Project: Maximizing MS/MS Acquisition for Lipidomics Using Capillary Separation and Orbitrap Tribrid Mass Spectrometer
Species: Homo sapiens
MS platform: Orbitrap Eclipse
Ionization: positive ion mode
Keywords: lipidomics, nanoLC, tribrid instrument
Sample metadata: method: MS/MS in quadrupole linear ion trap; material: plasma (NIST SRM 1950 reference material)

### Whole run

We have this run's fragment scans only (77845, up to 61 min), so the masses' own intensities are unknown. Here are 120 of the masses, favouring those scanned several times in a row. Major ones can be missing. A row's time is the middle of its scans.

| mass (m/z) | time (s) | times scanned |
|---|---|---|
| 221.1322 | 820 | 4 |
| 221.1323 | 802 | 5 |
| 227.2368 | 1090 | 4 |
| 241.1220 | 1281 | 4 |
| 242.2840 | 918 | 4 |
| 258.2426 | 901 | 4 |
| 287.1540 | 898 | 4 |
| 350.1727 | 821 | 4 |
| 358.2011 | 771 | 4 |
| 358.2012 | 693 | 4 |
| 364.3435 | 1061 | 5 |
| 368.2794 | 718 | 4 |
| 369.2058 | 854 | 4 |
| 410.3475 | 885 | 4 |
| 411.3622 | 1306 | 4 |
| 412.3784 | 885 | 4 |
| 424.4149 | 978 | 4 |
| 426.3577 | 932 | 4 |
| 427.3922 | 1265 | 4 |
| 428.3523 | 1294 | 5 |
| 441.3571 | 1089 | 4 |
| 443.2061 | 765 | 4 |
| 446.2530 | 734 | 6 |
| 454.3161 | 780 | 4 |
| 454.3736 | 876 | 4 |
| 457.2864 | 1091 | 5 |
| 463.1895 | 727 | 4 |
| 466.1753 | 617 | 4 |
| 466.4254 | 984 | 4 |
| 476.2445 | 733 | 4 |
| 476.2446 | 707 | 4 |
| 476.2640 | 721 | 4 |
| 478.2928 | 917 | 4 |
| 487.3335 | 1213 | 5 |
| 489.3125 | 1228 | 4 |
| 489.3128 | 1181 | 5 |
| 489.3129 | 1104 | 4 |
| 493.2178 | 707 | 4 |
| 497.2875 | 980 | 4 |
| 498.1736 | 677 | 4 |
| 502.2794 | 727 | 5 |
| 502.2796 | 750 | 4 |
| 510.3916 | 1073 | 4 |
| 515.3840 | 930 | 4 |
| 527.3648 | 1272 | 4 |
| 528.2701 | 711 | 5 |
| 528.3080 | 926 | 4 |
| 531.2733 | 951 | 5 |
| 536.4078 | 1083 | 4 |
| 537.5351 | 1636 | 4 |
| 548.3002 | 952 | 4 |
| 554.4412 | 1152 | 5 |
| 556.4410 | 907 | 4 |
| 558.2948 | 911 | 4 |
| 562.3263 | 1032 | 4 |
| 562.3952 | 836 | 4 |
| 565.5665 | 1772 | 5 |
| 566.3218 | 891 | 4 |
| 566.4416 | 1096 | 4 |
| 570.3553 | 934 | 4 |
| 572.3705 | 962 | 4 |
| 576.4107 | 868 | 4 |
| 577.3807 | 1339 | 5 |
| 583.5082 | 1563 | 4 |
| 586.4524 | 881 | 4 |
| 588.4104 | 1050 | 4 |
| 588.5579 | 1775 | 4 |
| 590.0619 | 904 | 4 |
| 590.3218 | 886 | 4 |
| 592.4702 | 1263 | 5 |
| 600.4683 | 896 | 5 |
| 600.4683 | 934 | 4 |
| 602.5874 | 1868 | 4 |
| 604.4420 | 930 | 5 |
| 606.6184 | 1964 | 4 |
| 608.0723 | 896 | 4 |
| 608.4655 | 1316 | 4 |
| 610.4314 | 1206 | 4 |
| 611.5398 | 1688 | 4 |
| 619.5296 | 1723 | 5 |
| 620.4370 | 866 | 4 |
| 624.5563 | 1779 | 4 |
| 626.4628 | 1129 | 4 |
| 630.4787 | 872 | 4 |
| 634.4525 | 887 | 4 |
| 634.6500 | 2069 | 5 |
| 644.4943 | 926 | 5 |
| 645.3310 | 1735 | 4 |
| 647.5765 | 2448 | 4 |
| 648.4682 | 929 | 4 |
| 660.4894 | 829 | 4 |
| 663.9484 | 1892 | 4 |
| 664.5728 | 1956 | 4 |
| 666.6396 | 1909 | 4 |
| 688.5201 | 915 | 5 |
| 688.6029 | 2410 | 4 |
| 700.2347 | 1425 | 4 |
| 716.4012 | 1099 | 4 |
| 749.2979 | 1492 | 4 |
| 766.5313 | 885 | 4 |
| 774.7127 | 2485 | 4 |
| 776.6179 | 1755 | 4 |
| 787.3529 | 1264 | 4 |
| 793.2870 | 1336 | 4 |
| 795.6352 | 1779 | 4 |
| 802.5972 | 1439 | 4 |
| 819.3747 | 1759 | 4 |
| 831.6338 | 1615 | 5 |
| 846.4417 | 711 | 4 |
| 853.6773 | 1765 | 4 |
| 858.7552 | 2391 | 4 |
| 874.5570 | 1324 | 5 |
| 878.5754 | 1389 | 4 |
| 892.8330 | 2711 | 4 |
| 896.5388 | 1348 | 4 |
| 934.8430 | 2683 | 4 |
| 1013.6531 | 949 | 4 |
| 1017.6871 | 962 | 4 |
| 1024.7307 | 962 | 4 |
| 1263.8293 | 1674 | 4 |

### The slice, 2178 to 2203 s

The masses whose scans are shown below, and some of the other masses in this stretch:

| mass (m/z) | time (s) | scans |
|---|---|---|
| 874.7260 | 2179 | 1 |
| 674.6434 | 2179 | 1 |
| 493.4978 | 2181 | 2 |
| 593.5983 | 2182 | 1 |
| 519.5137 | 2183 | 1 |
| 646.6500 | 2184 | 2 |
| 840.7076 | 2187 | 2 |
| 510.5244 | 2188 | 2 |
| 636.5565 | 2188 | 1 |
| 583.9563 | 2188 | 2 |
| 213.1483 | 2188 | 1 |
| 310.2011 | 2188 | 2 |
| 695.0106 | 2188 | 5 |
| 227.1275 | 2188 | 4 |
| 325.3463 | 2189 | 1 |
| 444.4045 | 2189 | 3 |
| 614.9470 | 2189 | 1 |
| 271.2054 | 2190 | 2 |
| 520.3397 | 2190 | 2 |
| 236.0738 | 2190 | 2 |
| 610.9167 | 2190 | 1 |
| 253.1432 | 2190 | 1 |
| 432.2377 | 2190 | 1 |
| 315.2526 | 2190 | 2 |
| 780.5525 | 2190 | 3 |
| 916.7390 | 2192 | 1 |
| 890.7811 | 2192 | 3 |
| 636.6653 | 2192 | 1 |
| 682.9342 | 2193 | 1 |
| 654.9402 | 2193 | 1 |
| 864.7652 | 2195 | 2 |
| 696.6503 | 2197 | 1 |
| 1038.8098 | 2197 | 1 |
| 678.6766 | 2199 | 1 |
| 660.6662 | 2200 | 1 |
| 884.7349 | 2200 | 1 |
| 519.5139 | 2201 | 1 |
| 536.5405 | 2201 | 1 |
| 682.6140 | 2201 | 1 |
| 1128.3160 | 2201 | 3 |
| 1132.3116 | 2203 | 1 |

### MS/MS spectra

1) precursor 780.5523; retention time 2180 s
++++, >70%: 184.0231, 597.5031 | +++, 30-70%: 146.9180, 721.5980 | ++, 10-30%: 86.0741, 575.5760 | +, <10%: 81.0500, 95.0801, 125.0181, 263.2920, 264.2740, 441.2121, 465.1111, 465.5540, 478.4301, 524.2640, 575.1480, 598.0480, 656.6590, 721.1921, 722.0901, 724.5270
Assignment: Likely the lipid PC 36:5 (C44H78NO8P, [M+H]+). This scan alone may not settle the call. (p = 0.84).
Annotated peaks:
184.0231: C7H6NO5+
575.5760: C39H75O2+
597.5031: C43H65O+

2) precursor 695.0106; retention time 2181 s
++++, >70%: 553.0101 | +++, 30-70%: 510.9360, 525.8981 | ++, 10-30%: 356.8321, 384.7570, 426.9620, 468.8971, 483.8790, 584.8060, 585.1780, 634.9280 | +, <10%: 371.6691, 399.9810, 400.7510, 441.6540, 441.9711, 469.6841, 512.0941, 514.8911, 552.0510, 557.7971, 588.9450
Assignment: Likely inorganic or metal-containing ion. (p = 0.65)

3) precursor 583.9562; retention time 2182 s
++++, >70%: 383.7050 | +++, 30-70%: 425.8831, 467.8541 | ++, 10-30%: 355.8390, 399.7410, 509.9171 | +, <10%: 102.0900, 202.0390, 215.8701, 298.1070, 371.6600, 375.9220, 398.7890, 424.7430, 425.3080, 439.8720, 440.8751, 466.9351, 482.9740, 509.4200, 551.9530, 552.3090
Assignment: Likely inorganic or metal-containing ion. (p = 0.65)

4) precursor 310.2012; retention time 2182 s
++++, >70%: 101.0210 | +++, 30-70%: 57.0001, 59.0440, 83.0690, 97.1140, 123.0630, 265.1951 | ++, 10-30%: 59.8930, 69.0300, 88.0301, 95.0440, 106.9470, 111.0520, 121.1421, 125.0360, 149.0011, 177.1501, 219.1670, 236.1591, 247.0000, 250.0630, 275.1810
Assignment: Ion formula probably C17H28NO4+. Some main peaks are unassigned, so the spectrum may be mixed.

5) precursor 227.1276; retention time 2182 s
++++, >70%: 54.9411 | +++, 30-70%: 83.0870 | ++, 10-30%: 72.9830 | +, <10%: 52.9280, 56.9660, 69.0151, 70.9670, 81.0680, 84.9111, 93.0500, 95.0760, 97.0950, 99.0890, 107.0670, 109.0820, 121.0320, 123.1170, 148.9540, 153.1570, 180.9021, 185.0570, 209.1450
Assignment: Ion formula C12H19O4+; adduct and structure open. This scan alone may not settle the call. Some main peaks are unassigned, so the spectrum may be mixed.

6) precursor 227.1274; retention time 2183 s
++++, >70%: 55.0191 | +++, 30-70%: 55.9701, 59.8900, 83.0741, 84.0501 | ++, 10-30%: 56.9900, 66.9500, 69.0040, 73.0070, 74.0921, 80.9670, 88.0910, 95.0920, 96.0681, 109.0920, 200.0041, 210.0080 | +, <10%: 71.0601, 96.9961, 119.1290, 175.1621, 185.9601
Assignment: Ion formula C12H19O4+; adduct and structure open. This scan alone may not settle the call. Some main peaks are unassigned, so the spectrum may be mixed.

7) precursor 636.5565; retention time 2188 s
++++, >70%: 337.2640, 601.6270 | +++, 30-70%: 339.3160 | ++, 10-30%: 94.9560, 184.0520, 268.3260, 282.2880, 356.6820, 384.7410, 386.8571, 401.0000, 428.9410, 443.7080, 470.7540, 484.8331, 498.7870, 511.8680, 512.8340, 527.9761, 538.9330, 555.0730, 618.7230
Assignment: Ion formula probably C39H74NO5+. Some main peaks are unassigned, so the spectrum may be mixed.

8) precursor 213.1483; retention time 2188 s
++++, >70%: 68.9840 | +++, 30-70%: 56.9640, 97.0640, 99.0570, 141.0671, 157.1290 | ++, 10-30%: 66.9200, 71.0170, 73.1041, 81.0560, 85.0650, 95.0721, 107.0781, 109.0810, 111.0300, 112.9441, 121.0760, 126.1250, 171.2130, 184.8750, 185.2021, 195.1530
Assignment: Unassigned.

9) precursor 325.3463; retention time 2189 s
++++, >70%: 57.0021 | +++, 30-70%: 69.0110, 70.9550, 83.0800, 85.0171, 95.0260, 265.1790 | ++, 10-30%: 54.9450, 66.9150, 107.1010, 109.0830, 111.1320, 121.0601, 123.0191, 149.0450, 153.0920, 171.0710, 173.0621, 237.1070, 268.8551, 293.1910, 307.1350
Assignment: Unknown.

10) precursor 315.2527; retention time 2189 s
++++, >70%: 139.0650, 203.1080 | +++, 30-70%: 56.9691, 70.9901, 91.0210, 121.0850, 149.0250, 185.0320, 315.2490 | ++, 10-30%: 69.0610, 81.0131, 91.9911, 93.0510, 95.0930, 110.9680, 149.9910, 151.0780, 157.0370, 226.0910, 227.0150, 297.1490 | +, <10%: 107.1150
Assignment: Ion formula C18H35O4+; adduct and structure open. This scan alone may not settle the call. Some main peaks are unassigned, so the spectrum may be mixed.

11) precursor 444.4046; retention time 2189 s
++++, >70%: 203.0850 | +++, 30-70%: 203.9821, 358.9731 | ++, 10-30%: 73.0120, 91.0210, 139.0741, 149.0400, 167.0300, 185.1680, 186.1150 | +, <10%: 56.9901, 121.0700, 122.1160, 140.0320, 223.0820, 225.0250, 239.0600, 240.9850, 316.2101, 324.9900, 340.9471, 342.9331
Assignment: Ion formula probably C26H54NO4+. Some main peaks are unassigned, so the spectrum may be mixed.

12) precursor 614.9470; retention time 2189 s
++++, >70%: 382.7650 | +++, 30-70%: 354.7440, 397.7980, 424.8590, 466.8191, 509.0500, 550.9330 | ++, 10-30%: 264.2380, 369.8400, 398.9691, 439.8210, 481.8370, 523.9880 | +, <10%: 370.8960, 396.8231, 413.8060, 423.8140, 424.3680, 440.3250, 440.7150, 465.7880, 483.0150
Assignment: Likely inorganic or metal-containing ion. (p = 0.65)

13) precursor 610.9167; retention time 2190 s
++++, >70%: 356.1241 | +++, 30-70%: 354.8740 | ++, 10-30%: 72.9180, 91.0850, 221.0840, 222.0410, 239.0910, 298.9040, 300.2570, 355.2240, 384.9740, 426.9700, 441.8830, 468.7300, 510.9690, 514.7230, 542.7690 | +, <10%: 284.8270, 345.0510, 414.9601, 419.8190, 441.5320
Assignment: Likely inorganic or metal-containing ion. (p = 0.65)

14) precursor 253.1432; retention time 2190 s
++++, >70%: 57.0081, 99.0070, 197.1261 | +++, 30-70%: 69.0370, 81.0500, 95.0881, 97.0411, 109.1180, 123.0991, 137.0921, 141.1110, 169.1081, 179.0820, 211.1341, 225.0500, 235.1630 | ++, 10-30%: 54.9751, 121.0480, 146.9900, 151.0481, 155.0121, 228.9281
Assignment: No confident match or formula.

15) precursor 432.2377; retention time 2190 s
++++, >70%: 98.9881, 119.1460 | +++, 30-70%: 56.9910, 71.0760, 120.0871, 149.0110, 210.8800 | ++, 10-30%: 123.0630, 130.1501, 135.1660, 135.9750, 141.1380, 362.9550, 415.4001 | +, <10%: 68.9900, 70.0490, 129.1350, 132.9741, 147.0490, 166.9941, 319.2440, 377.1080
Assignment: Unassigned.

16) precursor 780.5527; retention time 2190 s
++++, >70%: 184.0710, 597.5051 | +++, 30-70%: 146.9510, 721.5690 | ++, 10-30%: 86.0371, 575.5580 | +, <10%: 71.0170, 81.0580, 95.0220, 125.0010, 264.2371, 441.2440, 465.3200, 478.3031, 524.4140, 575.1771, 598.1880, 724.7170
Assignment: Ion formula C44H79NO8P+; adduct and structure open.

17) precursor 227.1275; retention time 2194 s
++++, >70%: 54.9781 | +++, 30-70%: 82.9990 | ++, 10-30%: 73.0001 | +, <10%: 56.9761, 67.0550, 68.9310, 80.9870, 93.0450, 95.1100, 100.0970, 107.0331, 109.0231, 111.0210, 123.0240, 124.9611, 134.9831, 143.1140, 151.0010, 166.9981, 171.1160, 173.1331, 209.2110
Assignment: Ion formula C12H19O4+; adduct and structure open. This scan alone may not settle the call. Some main peaks are unassigned, so the spectrum may be mixed.

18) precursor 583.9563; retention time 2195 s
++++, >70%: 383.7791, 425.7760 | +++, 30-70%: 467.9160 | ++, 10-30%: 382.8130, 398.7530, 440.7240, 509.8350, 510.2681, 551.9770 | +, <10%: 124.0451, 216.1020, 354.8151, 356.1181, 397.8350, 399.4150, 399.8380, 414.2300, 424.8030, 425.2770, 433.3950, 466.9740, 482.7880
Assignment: Likely inorganic or metal-containing ion. (p = 0.65)

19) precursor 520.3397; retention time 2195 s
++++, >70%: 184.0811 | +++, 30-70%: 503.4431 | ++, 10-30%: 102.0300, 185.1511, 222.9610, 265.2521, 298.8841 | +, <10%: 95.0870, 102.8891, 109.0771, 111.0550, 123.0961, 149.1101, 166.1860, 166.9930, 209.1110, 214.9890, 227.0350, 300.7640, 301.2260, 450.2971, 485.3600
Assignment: Ion formula probably C26H51NO7P+.

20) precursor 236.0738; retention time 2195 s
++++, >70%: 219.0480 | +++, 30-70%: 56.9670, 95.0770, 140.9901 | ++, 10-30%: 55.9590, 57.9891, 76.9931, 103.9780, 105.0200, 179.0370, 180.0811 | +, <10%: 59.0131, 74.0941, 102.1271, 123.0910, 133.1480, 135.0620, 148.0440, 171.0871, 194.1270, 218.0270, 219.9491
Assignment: Unknown.

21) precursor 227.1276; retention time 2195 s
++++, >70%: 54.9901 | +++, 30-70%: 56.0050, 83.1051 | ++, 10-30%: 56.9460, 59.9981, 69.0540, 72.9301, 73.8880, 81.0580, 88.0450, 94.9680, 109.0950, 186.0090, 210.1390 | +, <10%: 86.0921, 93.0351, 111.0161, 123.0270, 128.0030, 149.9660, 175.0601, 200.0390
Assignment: Ion formula C12H19O4+; adduct and structure open. This scan alone may not settle the call. Some main peaks are unassigned, so the spectrum may be mixed.

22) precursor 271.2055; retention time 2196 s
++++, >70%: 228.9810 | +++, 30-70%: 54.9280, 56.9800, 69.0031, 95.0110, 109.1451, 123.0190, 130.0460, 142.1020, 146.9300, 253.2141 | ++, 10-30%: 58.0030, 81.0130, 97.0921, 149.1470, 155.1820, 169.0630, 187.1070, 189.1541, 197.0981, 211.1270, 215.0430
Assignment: Not annotated.

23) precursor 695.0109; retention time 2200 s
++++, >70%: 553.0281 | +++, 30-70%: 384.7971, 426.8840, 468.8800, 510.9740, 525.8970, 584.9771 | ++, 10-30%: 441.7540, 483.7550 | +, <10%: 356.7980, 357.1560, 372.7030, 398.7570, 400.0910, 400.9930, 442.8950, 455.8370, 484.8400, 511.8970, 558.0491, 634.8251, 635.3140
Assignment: Likely inorganic or metal-containing ion. (p = 0.65)

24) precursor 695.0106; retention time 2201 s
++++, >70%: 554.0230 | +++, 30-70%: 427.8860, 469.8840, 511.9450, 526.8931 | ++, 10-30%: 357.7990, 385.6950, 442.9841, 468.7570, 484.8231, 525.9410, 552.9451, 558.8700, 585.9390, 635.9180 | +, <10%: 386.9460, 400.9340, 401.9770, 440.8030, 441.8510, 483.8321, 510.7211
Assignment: Likely inorganic or metal-containing ion. (p = 0.65)

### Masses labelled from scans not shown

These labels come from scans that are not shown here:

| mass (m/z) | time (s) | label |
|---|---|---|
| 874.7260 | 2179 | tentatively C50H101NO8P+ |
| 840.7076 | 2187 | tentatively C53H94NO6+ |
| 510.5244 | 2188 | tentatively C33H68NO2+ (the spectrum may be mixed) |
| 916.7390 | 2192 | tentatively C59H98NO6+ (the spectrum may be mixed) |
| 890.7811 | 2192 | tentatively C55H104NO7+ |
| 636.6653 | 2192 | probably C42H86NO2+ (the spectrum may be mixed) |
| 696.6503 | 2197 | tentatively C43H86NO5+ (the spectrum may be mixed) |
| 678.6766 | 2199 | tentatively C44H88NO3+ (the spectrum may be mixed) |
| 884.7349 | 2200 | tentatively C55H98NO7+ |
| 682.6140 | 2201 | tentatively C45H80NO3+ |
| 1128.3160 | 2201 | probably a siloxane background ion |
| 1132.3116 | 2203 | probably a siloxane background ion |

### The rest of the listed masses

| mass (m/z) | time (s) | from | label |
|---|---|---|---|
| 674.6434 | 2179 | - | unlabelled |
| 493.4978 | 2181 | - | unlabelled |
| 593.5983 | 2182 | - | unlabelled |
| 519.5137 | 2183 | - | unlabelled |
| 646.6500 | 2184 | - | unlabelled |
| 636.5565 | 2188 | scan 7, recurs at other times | tentatively C39H74NO5+ (the spectrum may be mixed) (perhaps background, or a peak's tail) |
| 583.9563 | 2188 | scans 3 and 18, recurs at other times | probably an inorganic or metal-containing ion (perhaps background, or a peak's tail) |
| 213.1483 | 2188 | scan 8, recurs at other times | unlabelled (perhaps background, or a peak's tail) |
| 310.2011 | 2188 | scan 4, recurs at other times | tentatively C17H28NO4+ (the spectrum may be mixed) (perhaps background, or a peak's tail) |
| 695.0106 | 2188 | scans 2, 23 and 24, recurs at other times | probably an inorganic or metal-containing ion (perhaps background, or a peak's tail) |
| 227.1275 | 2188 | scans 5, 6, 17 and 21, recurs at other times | probably C12H19O4+ (the spectrum may be mixed) (perhaps background, or a peak's tail) |
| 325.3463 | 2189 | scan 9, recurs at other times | unlabelled (perhaps background, or a peak's tail) |
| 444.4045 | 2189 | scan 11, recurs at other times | tentatively C26H54NO4+ (the spectrum may be mixed) (perhaps background, or a peak's tail) |
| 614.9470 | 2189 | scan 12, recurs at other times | probably an inorganic or metal-containing ion (perhaps background, or a peak's tail) |
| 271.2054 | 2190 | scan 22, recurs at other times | unlabelled (perhaps background, or a peak's tail) |
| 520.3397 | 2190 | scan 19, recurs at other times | tentatively C26H51NO7P+ (perhaps background, or a peak's tail) |
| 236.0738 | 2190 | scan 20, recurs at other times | unlabelled (perhaps background, or a peak's tail) |
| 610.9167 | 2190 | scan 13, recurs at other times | probably an inorganic or metal-containing ion (perhaps background, or a peak's tail) |
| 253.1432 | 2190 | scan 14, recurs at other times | unlabelled (perhaps background, or a peak's tail) |
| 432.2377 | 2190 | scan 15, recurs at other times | unlabelled (perhaps background, or a peak's tail) |
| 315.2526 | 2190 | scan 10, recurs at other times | probably C18H35O4+ (the spectrum may be mixed) (perhaps background, or a peak's tail) |
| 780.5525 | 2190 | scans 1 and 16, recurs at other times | likely PC 36:5, C44H78NO8P [M+H]+ (perhaps background, or a peak's tail) |
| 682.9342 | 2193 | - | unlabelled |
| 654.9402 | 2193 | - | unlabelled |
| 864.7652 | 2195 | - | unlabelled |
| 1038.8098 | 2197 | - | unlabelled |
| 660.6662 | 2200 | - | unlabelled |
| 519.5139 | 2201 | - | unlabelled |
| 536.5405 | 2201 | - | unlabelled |